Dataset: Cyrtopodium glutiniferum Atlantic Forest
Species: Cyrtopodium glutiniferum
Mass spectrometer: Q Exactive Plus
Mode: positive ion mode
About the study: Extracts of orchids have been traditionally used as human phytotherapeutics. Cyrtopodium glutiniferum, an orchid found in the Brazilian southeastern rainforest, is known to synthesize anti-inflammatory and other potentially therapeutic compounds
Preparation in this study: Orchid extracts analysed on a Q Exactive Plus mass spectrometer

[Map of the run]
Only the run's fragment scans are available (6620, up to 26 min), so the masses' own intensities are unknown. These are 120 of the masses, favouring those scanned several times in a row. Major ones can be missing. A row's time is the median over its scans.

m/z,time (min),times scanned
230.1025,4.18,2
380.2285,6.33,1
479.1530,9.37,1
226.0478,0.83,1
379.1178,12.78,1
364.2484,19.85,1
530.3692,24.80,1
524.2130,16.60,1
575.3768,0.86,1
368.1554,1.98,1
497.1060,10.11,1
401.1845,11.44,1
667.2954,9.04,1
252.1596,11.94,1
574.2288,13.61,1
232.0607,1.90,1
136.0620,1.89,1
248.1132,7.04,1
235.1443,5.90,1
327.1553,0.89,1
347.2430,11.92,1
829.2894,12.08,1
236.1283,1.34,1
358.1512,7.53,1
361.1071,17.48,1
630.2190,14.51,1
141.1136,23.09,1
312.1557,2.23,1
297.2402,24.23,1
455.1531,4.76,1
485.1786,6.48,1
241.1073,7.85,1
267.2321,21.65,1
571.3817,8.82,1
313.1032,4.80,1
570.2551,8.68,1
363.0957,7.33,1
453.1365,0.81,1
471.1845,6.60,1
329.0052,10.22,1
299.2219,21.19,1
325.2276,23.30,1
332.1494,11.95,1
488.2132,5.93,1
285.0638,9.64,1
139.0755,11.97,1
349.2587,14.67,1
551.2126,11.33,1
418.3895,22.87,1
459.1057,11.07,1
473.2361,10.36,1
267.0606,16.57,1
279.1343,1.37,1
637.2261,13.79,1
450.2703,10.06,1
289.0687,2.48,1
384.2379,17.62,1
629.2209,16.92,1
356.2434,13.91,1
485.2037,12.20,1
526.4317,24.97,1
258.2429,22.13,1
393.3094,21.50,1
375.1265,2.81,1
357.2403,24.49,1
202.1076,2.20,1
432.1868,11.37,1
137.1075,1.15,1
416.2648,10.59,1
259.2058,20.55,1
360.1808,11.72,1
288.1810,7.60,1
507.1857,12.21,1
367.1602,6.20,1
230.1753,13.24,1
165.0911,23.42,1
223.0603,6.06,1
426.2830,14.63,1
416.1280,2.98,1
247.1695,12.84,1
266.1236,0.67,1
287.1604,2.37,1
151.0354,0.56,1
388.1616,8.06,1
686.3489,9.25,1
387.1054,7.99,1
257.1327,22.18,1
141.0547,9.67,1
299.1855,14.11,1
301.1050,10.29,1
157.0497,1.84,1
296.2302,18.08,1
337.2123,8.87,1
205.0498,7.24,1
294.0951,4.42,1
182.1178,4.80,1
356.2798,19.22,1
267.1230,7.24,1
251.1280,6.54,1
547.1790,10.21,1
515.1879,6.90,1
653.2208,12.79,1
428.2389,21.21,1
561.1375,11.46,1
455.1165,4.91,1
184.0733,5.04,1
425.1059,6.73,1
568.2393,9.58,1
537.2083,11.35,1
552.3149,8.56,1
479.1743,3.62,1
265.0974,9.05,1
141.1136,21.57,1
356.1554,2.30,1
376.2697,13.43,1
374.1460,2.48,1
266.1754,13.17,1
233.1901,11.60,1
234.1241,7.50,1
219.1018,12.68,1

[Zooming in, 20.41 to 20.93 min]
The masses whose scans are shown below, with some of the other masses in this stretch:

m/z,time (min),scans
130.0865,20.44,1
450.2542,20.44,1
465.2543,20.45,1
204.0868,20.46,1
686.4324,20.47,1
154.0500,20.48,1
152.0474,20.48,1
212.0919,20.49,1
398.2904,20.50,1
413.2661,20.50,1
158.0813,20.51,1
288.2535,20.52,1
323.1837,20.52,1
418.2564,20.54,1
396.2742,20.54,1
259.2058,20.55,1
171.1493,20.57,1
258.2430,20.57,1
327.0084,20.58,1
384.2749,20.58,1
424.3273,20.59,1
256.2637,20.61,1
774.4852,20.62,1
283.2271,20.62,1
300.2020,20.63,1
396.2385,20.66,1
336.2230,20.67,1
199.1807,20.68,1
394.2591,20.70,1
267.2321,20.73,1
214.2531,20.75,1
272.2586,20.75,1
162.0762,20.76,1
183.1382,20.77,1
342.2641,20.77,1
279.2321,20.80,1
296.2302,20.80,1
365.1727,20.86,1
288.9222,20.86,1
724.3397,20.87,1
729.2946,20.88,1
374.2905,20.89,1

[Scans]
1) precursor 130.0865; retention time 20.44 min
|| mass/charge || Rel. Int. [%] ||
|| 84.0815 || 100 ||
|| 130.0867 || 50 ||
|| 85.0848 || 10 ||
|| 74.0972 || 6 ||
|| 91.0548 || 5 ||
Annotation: Likely formula C6H11NO2 ([M+H]+, ion C6H12NO2+). (p = 0.91).
Peak formulas, by exact mass: m/z 74.0972 C4H12N+; m/z 84.0815 C5H10N+; m/z 130.0867 C6H12NO2+ precursor

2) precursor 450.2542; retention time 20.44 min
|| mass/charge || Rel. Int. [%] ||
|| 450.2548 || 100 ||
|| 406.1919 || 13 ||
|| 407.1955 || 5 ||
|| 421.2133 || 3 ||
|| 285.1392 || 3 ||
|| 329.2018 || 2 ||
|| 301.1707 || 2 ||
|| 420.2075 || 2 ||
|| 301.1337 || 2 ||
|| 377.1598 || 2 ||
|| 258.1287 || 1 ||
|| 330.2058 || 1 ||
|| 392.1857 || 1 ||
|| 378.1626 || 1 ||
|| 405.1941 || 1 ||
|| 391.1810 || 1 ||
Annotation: Likely formula C30H31N3O ([M+H]+, ion C30H32N3O+). (p = 0.75).
Peak formulas, by exact mass: m/z 258.1287 C19H16N+; m/z 285.1392 C20H17N2+; m/z 301.1707 C21H21N2+; m/z 329.2018 C23H25N2+; m/z 391.1810 C27H23N2O+; m/z 406.1919 C27H24N3O+; m/z 450.2548 C30H32N3O+ precursor

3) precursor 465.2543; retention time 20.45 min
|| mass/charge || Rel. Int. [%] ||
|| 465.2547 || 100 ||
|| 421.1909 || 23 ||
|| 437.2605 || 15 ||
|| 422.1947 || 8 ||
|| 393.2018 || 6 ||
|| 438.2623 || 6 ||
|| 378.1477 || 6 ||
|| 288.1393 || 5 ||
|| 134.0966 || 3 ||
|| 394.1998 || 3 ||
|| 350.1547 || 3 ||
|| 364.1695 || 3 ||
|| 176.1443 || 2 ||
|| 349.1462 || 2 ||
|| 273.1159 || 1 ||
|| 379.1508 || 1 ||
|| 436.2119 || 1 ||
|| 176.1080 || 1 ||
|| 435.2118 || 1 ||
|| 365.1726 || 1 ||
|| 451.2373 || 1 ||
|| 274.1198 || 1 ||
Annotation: Mass differences fit CO to 437.2605. Small ions: 134.0966 C9H12N+. No confident formula. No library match.

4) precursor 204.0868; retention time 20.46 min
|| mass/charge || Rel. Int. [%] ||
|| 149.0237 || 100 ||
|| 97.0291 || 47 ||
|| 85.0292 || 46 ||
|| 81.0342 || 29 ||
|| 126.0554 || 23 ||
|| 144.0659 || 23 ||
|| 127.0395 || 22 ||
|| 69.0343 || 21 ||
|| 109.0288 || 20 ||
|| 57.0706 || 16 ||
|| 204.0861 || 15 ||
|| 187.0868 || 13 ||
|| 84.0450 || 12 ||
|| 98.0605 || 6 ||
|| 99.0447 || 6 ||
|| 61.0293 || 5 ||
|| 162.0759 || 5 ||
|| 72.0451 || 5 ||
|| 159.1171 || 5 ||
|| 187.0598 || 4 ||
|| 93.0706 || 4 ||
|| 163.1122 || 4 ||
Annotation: The ion is C8H14NO5+. (p = 0.99).
Peak formulas, by exact mass: m/z 57.0706 C4H9+; m/z 61.0293 C2H5O2+; m/z 69.0343 C4H5O+; m/z 72.0451 C3H6NO+; m/z 81.0342 C5H5O+; m/z 84.0450 C4H6NO+; m/z 85.0292 C4H5O2+; m/z 93.0706 C7H9+; m/z 97.0291 C5H5O2+; m/z 98.0605 C5H8NO+; m/z 99.0447 C5H7O2+; m/z 109.0288 C6H5O2+; m/z 126.0554 C6H8NO2+; m/z 127.0395 C6H7O3+; m/z 144.0659 C6H10NO3+; m/z 162.0759 C6H12NO4+; m/z 204.0861 C8H14NO5+ precursor

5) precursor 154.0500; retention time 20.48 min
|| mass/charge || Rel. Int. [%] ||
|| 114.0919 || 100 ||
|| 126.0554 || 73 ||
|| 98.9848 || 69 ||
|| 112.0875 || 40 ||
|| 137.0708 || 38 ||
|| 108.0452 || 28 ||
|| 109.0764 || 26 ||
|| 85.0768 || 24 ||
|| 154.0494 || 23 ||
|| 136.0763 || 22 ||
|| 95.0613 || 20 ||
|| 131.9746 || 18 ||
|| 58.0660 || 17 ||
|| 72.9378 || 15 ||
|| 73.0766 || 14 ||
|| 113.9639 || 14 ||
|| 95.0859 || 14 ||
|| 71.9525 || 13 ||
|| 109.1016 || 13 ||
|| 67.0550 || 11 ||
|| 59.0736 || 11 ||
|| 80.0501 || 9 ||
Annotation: Likely formula C7H7NO3 ([M+H]+, ion C7H8NO3+). Some main peaks are unassigned, so the spectrum may be mixed.

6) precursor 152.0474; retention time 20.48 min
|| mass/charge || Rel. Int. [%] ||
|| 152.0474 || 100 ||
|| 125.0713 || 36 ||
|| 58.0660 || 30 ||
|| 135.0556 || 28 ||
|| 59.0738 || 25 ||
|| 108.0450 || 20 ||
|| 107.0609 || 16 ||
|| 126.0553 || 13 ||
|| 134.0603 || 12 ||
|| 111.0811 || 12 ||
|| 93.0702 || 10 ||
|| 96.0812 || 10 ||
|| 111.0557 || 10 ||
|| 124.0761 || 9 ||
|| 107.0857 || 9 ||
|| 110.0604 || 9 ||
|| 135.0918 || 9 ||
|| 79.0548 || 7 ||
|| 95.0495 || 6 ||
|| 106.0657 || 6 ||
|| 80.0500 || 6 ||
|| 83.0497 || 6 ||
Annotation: Small ions: 108.0450 C6H6NO+, 95.0495 C6H7O+, 83.0497 C5H7O+, 80.0500 C5H6N+, 79.0548 C6H7+. No confident formula. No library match.

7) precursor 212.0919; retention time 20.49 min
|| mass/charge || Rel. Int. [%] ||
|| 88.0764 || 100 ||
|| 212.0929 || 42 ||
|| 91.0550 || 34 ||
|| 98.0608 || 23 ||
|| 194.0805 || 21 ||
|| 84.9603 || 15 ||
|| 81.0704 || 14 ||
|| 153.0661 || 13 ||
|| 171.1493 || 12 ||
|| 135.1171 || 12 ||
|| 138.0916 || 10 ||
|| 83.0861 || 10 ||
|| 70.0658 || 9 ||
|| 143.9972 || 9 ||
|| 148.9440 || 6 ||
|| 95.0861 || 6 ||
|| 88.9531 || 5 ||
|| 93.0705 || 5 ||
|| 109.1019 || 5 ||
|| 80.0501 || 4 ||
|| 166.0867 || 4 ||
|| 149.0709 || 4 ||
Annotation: The ion is C10H14NO4+. (p = 0.99).
Peak formulas, by exact mass: m/z 70.0658 C4H8N+; m/z 80.0501 C5H6N+; m/z 81.0704 C6H9+; m/z 83.0861 C6H11+; m/z 88.0764 C4H10NO+; m/z 91.0550 C7H7+; m/z 93.0705 C7H9+; m/z 95.0861 C7H11+; m/z 98.0608 C5H8NO+; m/z 109.1019 C8H13+; m/z 138.0916 C8H12NO+; m/z 166.0867 C9H12NO2+; m/z 212.0929 C10H14NO4+ precursor

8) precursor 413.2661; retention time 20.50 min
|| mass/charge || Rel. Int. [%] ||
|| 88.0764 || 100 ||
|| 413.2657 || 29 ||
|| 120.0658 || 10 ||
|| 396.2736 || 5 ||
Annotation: Ion formula probably C21H37N2O6+. This ion alone may not settle the call. (p = 0.53).
Peak formulas, by exact mass: m/z 88.0764 C4H10NO+; m/z 120.0658 C4H10NO3+; m/z 413.2657 C21H37N2O6+ precursor

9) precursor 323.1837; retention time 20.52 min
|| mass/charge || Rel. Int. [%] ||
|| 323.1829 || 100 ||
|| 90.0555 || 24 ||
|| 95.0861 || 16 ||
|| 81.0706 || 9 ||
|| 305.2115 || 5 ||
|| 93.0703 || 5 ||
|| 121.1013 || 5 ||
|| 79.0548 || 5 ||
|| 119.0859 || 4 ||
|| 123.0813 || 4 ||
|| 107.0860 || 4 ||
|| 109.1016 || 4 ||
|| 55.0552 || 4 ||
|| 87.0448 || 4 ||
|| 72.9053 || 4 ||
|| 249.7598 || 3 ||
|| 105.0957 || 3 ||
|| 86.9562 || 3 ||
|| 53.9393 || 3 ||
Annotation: Small ions: 123.0813 C8H11O+, 121.1013 C9H13+, 119.0859 C9H11+, 109.1016 C8H13+, 107.0860 C8H11+, 95.0861 C7H11+, 93.0703 C7H9+, 90.0555 C3H8NO2+, 87.0448 C4H7O2+, 81.0706 C6H9+, 79.0548 C6H7+. No confident formula. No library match.

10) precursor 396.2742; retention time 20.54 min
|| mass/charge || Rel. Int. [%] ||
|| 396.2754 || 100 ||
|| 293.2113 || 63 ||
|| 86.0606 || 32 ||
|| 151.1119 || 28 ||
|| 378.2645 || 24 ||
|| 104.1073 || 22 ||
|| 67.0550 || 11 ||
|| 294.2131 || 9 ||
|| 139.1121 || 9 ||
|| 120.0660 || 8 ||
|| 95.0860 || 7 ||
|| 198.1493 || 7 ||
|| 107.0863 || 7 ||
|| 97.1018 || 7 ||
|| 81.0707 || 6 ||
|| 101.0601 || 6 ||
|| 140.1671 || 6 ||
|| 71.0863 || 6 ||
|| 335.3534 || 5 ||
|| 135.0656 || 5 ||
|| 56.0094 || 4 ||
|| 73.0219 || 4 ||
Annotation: The ion is C22H38NO5+. (p = 0.94).
Peak formulas, by exact mass: m/z 67.0550 C5H7+; m/z 71.0863 C5H11+; m/z 81.0707 C6H9+; m/z 86.0606 C4H8NO+; m/z 95.0860 C7H11+; m/z 97.1018 C7H13+; m/z 101.0601 C5H9O2+; m/z 104.1073 C5H14NO+; m/z 107.0863 C8H11+; m/z 120.0660 C4H10NO3+; m/z 135.0656 C5H11O4+; m/z 139.1121 C9H15O+; m/z 151.1119 C10H15O+; m/z 198.1493 C11H20NO2+; m/z 378.2645 C22H36NO4+; m/z 396.2754 C22H38NO5+ precursor

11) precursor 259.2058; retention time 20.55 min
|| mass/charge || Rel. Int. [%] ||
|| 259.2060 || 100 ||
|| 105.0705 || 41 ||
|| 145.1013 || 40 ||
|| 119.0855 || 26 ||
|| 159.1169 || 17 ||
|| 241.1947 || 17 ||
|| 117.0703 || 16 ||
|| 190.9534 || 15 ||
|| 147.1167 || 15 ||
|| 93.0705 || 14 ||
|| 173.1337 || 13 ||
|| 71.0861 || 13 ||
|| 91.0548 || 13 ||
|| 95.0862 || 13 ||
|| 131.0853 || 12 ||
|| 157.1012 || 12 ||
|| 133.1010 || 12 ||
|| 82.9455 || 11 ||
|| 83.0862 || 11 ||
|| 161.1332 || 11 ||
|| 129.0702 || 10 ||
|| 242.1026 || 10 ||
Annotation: The ion is C18H27O+. (p = 1.00).
Peak formulas, by exact mass: m/z 71.0861 C5H11+; m/z 83.0862 C6H11+; m/z 91.0548 C7H7+; m/z 93.0705 C7H9+; m/z 95.0862 C7H11+; m/z 105.0705 C8H9+; m/z 117.0703 C9H9+; m/z 119.0855 C9H11+; m/z 129.0702 C10H9+; m/z 131.0853 C10H11+; m/z 133.1010 C10H13+; m/z 145.1013 C11H13+; m/z 147.1167 C11H15+; m/z 157.1012 C12H13+; m/z 159.1169 C12H15+; m/z 161.1332 C12H17+; m/z 173.1337 C13H17+; m/z 259.2060 C18H27O+ precursor

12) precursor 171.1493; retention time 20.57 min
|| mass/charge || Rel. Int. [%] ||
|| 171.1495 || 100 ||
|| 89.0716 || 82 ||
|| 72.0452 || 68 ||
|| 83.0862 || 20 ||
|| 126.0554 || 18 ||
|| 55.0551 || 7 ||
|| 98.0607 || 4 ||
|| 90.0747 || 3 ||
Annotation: Likely formula C9H18N2O ([M+H]+, ion C9H19N2O+). (p = 0.95).
Peak formulas, by exact mass: m/z 55.0551 C4H7+; m/z 72.0452 C3H6NO+; m/z 83.0862 C6H11+; m/z 89.0716 C3H9N2O+; m/z 98.0607 C5H8NO+; m/z 171.1495 C9H19N2O+ precursor
Structure candidates for C9H18N2O [M+H]+, most likely first: 3-Cyclohexyl-1,1-dimethylurea, CN(C)C(=O)NC1CCCCC1: 0.20; not listed: 0.80

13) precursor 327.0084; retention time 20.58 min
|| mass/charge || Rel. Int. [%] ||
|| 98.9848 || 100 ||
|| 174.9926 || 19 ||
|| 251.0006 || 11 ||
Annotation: Ion formula probably C9H19Cl3O4P+.

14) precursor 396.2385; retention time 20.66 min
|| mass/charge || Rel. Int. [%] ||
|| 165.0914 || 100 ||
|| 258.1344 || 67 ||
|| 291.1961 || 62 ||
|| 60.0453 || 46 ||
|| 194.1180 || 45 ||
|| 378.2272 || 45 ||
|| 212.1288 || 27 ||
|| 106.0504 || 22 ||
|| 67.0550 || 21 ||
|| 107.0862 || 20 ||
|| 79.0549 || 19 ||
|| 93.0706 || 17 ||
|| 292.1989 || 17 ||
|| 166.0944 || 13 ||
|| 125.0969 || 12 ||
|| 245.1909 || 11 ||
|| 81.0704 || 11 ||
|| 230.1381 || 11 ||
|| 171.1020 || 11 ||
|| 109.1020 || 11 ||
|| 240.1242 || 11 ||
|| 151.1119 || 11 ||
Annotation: The ion is C21H34NO6+. (p = 0.99).
Peak formulas, by exact mass: m/z 60.0453 C2H6NO+; m/z 67.0550 C5H7+; m/z 79.0549 C6H7+; m/z 81.0704 C6H9+; m/z 93.0706 C7H9+; m/z 106.0504 C3H8NO3+; m/z 107.0862 C8H11+; m/z 109.1020 C8H13+; m/z 125.0969 C8H13O+; m/z 151.1119 C10H15O+; m/z 165.0914 C10H13O2+; m/z 171.1020 C9H15O3+; m/z 194.1180 C11H16NO2+; m/z 212.1288 C11H18NO3+; m/z 240.1242 C12H18NO4+; m/z 245.1909 C17H25O+; m/z 258.1344 C12H20NO5+; m/z 291.1961 C18H27O3+

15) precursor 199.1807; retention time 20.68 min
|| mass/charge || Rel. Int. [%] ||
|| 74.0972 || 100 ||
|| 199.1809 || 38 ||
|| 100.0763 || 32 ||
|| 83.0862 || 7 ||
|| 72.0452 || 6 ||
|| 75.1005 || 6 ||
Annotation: Likely formula C11H22N2O ([M+H]+, ion C11H23N2O+). (p = 0.96).
Peak formulas, by exact mass: m/z 72.0452 C3H6NO+; m/z 74.0972 C4H12N+; m/z 83.0862 C6H11+; m/z 100.0763 C5H10NO+; m/z 199.1809 C11H23N2O+ precursor
Structure candidates for C11H22N2O [M+H]+, most likely first: 3-cyclohexyl-1,1-diethylurea, CCN(CC)C(=O)NC1CCCCC1: 0.17; 3-(cyclopentylmethyl)-1,1-diethylurea, CCN(CC)C(=O)NCC1CCCC1: 0.05; not listed: 0.78

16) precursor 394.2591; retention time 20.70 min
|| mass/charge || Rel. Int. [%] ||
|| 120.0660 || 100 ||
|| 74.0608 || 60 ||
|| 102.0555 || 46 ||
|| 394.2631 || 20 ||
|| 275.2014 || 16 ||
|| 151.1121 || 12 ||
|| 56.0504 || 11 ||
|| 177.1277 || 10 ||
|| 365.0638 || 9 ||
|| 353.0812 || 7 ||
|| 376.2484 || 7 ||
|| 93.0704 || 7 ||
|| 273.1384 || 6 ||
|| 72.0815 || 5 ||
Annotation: Likely formula C22H35NO5 ([M+H]+, ion C22H36NO5+). (p = 0.94).
Peak formulas, by exact mass: m/z 56.0504 C3H6N+; m/z 72.0815 C4H10N+; m/z 74.0608 C3H8NO+; m/z 93.0704 C7H9+; m/z 102.0555 C4H8NO2+; m/z 120.0660 C4H10NO3+; m/z 151.1121 C10H15O+; m/z 177.1277 C12H17O+; m/z 275.2014 C18H27O2+; m/z 394.2631 C22H36NO5+ precursor

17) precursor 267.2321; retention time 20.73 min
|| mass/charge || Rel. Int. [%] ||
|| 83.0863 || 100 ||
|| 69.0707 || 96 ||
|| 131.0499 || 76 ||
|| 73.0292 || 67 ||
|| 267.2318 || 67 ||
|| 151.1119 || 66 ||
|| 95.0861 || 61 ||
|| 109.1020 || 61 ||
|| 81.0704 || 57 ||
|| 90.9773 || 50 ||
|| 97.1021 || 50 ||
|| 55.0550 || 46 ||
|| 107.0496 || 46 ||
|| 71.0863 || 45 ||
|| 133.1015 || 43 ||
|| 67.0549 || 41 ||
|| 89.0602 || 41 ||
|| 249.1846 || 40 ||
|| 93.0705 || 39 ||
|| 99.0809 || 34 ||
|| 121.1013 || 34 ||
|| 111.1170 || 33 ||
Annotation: Likely formula C17H30O2 ([M+H]+, ion C17H31O2+). (p = 0.94).
Peak formulas, by exact mass: m/z 55.0550 C4H7+; m/z 67.0549 C5H7+; m/z 69.0707 C5H9+; m/z 71.0863 C5H11+; m/z 73.0292 C3H5O2+; m/z 81.0704 C6H9+; m/z 83.0863 C6H11+; m/z 93.0705 C7H9+; m/z 95.0861 C7H11+; m/z 97.1021 C7H13+; m/z 99.0809 C6H11O+; m/z 107.0496 C7H7O+; m/z 109.1020 C8H13+; m/z 111.1170 C8H15+; m/z 121.1013 C9H13+; m/z 133.1015 C10H13+; m/z 151.1119 C10H15O+; m/z 267.2318 C17H31O2+ precursor

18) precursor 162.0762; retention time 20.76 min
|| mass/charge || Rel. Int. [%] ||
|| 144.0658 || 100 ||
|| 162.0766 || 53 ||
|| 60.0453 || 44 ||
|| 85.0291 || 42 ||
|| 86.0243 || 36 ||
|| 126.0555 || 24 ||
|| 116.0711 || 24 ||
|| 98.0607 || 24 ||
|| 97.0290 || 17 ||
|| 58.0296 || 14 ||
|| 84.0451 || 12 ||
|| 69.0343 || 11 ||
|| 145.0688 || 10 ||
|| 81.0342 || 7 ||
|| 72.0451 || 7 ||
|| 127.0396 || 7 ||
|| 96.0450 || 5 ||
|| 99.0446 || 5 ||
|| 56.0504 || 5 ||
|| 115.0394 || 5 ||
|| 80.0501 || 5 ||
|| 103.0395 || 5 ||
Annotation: The ion is C6H12NO4+. (p = 1.00).
Peak formulas, by exact mass: m/z 56.0504 C3H6N+; m/z 58.0296 C2H4NO+; m/z 60.0453 C2H6NO+; m/z 69.0343 C4H5O+; m/z 72.0451 C3H6NO+; m/z 80.0501 C5H6N+; m/z 81.0342 C5H5O+; m/z 84.0451 C4H6NO+; m/z 85.0291 C4H5O2+; m/z 86.0243 C3H4NO2+; m/z 96.0450 C5H6NO+; m/z 97.0290 C5H5O2+; m/z 98.0607 C5H8NO+; m/z 99.0446 C5H7O2+; m/z 103.0395 C4H7O3+; m/z 115.0394 C5H7O3+; m/z 116.0711 C5H10NO2+; m/z 126.0555 C6H8NO2+; m/z 127.0396 C6H7O3+; m/z 144.0658 C6H10NO3+; m/z 162.0766 C6H12NO4+ precursor
Structure candidates, most likely first: 2-amino-3,4,5,6-tetrahydroxyhexanal, NC(C=O)C(O)C(O)C(O)CO as [M+H-H2O]+: 0.11; Glucosamine, NC1C(O)OC(CO)C(O)C1O as [M+H-H2O]+: 0.05; 3-amino-2,3-dideoxy-scyllo-inosose, NC1CC(=O)C(O)C(O)C1O as [M+H]+: 0.03; not listed: 0.81

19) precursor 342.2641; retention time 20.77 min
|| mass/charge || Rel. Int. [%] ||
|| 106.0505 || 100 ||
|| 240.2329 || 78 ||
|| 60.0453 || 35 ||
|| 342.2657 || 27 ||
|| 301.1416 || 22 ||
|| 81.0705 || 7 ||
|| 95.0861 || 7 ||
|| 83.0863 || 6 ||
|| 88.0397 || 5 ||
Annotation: The ion is C19H36NO4+. (p = 1.00).
Peak formulas, by exact mass: m/z 60.0453 C2H6NO+; m/z 81.0705 C6H9+; m/z 83.0863 C6H11+; m/z 88.0397 C3H6NO2+; m/z 95.0861 C7H11+; m/z 106.0505 C3H8NO3+; m/z 240.2329 C15H30NO+; m/z 342.2657 C19H36NO4+ precursor

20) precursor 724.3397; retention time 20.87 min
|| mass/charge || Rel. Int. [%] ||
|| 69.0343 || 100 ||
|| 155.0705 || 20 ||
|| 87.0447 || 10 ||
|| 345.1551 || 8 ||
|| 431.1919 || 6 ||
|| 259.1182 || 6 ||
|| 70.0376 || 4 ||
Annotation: Likely formula C32H50O17 ([M+NH4]+, ion C32H54NO17+). (p = 0.93).
Peak formulas, by exact mass: m/z 69.0343 C4H5O+; m/z 87.0447 C4H7O2+; m/z 155.0705 C8H11O3+; m/z 259.1182 C12H19O6+; m/z 345.1551 C16H25O8+; m/z 431.1919 C20H31O10+
Structure candidates for C32H50O17 [M+NH4]+, most likely first: CC(O)CC(=O)OC(C)CC(=O)OC(C)CC(=O)OC(C)CC(=O)OC(C)CC(=O)OC(C)CC(=O)OC(C)CC(=O)OC(C)CC(=O)O (in silico): 0.23; not listed: 0.77

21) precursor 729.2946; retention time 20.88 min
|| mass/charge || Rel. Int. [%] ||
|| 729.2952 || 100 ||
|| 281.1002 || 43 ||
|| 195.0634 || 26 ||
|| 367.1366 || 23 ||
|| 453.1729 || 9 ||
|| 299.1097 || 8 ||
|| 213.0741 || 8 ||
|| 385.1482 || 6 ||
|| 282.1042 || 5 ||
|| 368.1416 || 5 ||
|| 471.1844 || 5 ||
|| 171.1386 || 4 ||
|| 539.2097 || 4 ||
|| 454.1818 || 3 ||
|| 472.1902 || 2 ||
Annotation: Appears at about the same time as scan 20, and the two masses fit one molecule, C32H50O17, as [M+NH4]+ there and [M+Na]+ here. The ion is then C32H50NaO17+.
Peak formulas, by exact mass: m/z 171.1386 C10H19O2+; m/z 195.0634 C8H12NaO4+; m/z 213.0741 C8H14NaO5+; m/z 281.1002 C12H18NaO6+; m/z 385.1482 C16H26NaO9+; m/z 471.1844 C20H32NaO11+; m/z 729.2952 C32H50NaO17+ precursor
Structure candidates for C32H50O17 [M+Na]+, most likely first: CC(O)CC(=O)OC(C)CC(=O)OC(C)CC(=O)OC(C)CC(=O)OC(C)CC(=O)OC(C)CC(=O)OC(C)CC(=O)OC(C)CC(=O)O (in silico): 0.23; not listed: 0.77

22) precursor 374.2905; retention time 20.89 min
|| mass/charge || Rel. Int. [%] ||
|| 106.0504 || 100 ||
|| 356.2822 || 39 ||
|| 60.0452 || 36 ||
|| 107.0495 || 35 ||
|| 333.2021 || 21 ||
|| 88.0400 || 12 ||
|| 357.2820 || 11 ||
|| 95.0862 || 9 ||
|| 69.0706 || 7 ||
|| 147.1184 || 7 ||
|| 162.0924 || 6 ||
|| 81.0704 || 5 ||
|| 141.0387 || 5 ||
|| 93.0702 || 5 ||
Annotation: Likely formula C20H39NO5 ([M+H]+, ion C20H40NO5+). (p = 0.98).
Peak formulas, by exact mass: m/z 60.0452 C2H6NO+; m/z 69.0706 C5H9+; m/z 81.0704 C6H9+; m/z 88.0400 C3H6NO2+; m/z 93.0702 C7H9+; m/z 95.0862 C7H11+; m/z 106.0504 C3H8NO3+; m/z 107.0495 C7H7O+; m/z 147.1184 C11H15+; m/z 162.0924 C10H12NO+
Structure candidates for C20H39NO5 [M+H]+, most likely first: CCCCCCCCCCCCCCC(O)CC(=O)NC(CO)C(=O)O (in silico): 0.09; not listed: 0.91

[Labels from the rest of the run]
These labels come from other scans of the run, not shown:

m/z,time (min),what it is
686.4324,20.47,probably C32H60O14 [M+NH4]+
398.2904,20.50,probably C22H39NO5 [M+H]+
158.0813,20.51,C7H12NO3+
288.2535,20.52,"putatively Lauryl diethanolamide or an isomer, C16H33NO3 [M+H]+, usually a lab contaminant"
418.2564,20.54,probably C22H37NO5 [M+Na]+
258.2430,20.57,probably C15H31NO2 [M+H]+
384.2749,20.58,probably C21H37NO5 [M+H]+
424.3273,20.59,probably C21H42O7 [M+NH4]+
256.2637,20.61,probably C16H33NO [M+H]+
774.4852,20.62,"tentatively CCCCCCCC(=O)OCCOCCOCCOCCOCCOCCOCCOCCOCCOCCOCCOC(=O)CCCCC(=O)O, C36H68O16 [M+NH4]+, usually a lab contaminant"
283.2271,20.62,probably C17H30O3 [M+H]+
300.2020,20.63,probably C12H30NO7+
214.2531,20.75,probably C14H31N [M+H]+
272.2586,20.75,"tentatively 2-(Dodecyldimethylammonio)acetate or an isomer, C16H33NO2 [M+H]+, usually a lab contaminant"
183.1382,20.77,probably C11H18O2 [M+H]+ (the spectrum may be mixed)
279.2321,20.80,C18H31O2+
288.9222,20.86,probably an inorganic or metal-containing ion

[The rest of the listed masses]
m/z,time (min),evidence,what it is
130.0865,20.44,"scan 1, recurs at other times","probably C6H11NO2 [M+H]+ (perhaps background, or a peak's tail)"
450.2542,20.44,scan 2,probably C30H31N3O [M+H]+
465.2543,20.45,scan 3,no label
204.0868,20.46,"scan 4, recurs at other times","C8H14NO5+ (perhaps background, or a peak's tail)"
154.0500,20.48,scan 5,probably C7H7NO3 [M+H]+ (the spectrum may be mixed)
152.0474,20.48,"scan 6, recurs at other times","no label (perhaps background, or a peak's tail)"
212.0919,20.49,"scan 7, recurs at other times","C10H14NO4+ (perhaps background, or a peak's tail)"
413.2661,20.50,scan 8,tentatively C21H37N2O6+
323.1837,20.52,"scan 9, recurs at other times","no label (perhaps background, or a peak's tail)"
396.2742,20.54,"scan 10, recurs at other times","C22H38NO5+ (perhaps background, or a peak's tail)"
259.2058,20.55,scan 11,C18H27O+
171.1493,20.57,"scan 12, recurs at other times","probably C9H18N2O [M+H]+ (perhaps background, or a peak's tail)"
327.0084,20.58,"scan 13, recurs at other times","tentatively C9H19Cl3O4P+ (perhaps background, or a peak's tail)"
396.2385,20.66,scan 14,C21H34NO6+
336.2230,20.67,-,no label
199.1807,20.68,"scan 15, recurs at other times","probably C11H22N2O [M+H]+ (perhaps background, or a peak's tail)"
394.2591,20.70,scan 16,probably C22H35NO5 [M+H]+
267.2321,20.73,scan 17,probably C17H30O2 [M+H]+
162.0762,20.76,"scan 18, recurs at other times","C6H12NO4+ (perhaps background, or a peak's tail)"
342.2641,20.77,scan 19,C19H36NO4+
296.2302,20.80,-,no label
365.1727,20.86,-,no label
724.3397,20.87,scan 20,probably C32H50O17 [M+NH4]+
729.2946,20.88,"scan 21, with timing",probably [M+Na]+ of the molecule that gives 724.3397 (C32H50O17)
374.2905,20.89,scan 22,probably C20H39NO5 [M+H]+

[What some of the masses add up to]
- At 20.87 min, 2 masses probably come from one molecule, C32H50O17: 724.3397 [M+NH4]+ and 729.2946 [M+Na]+.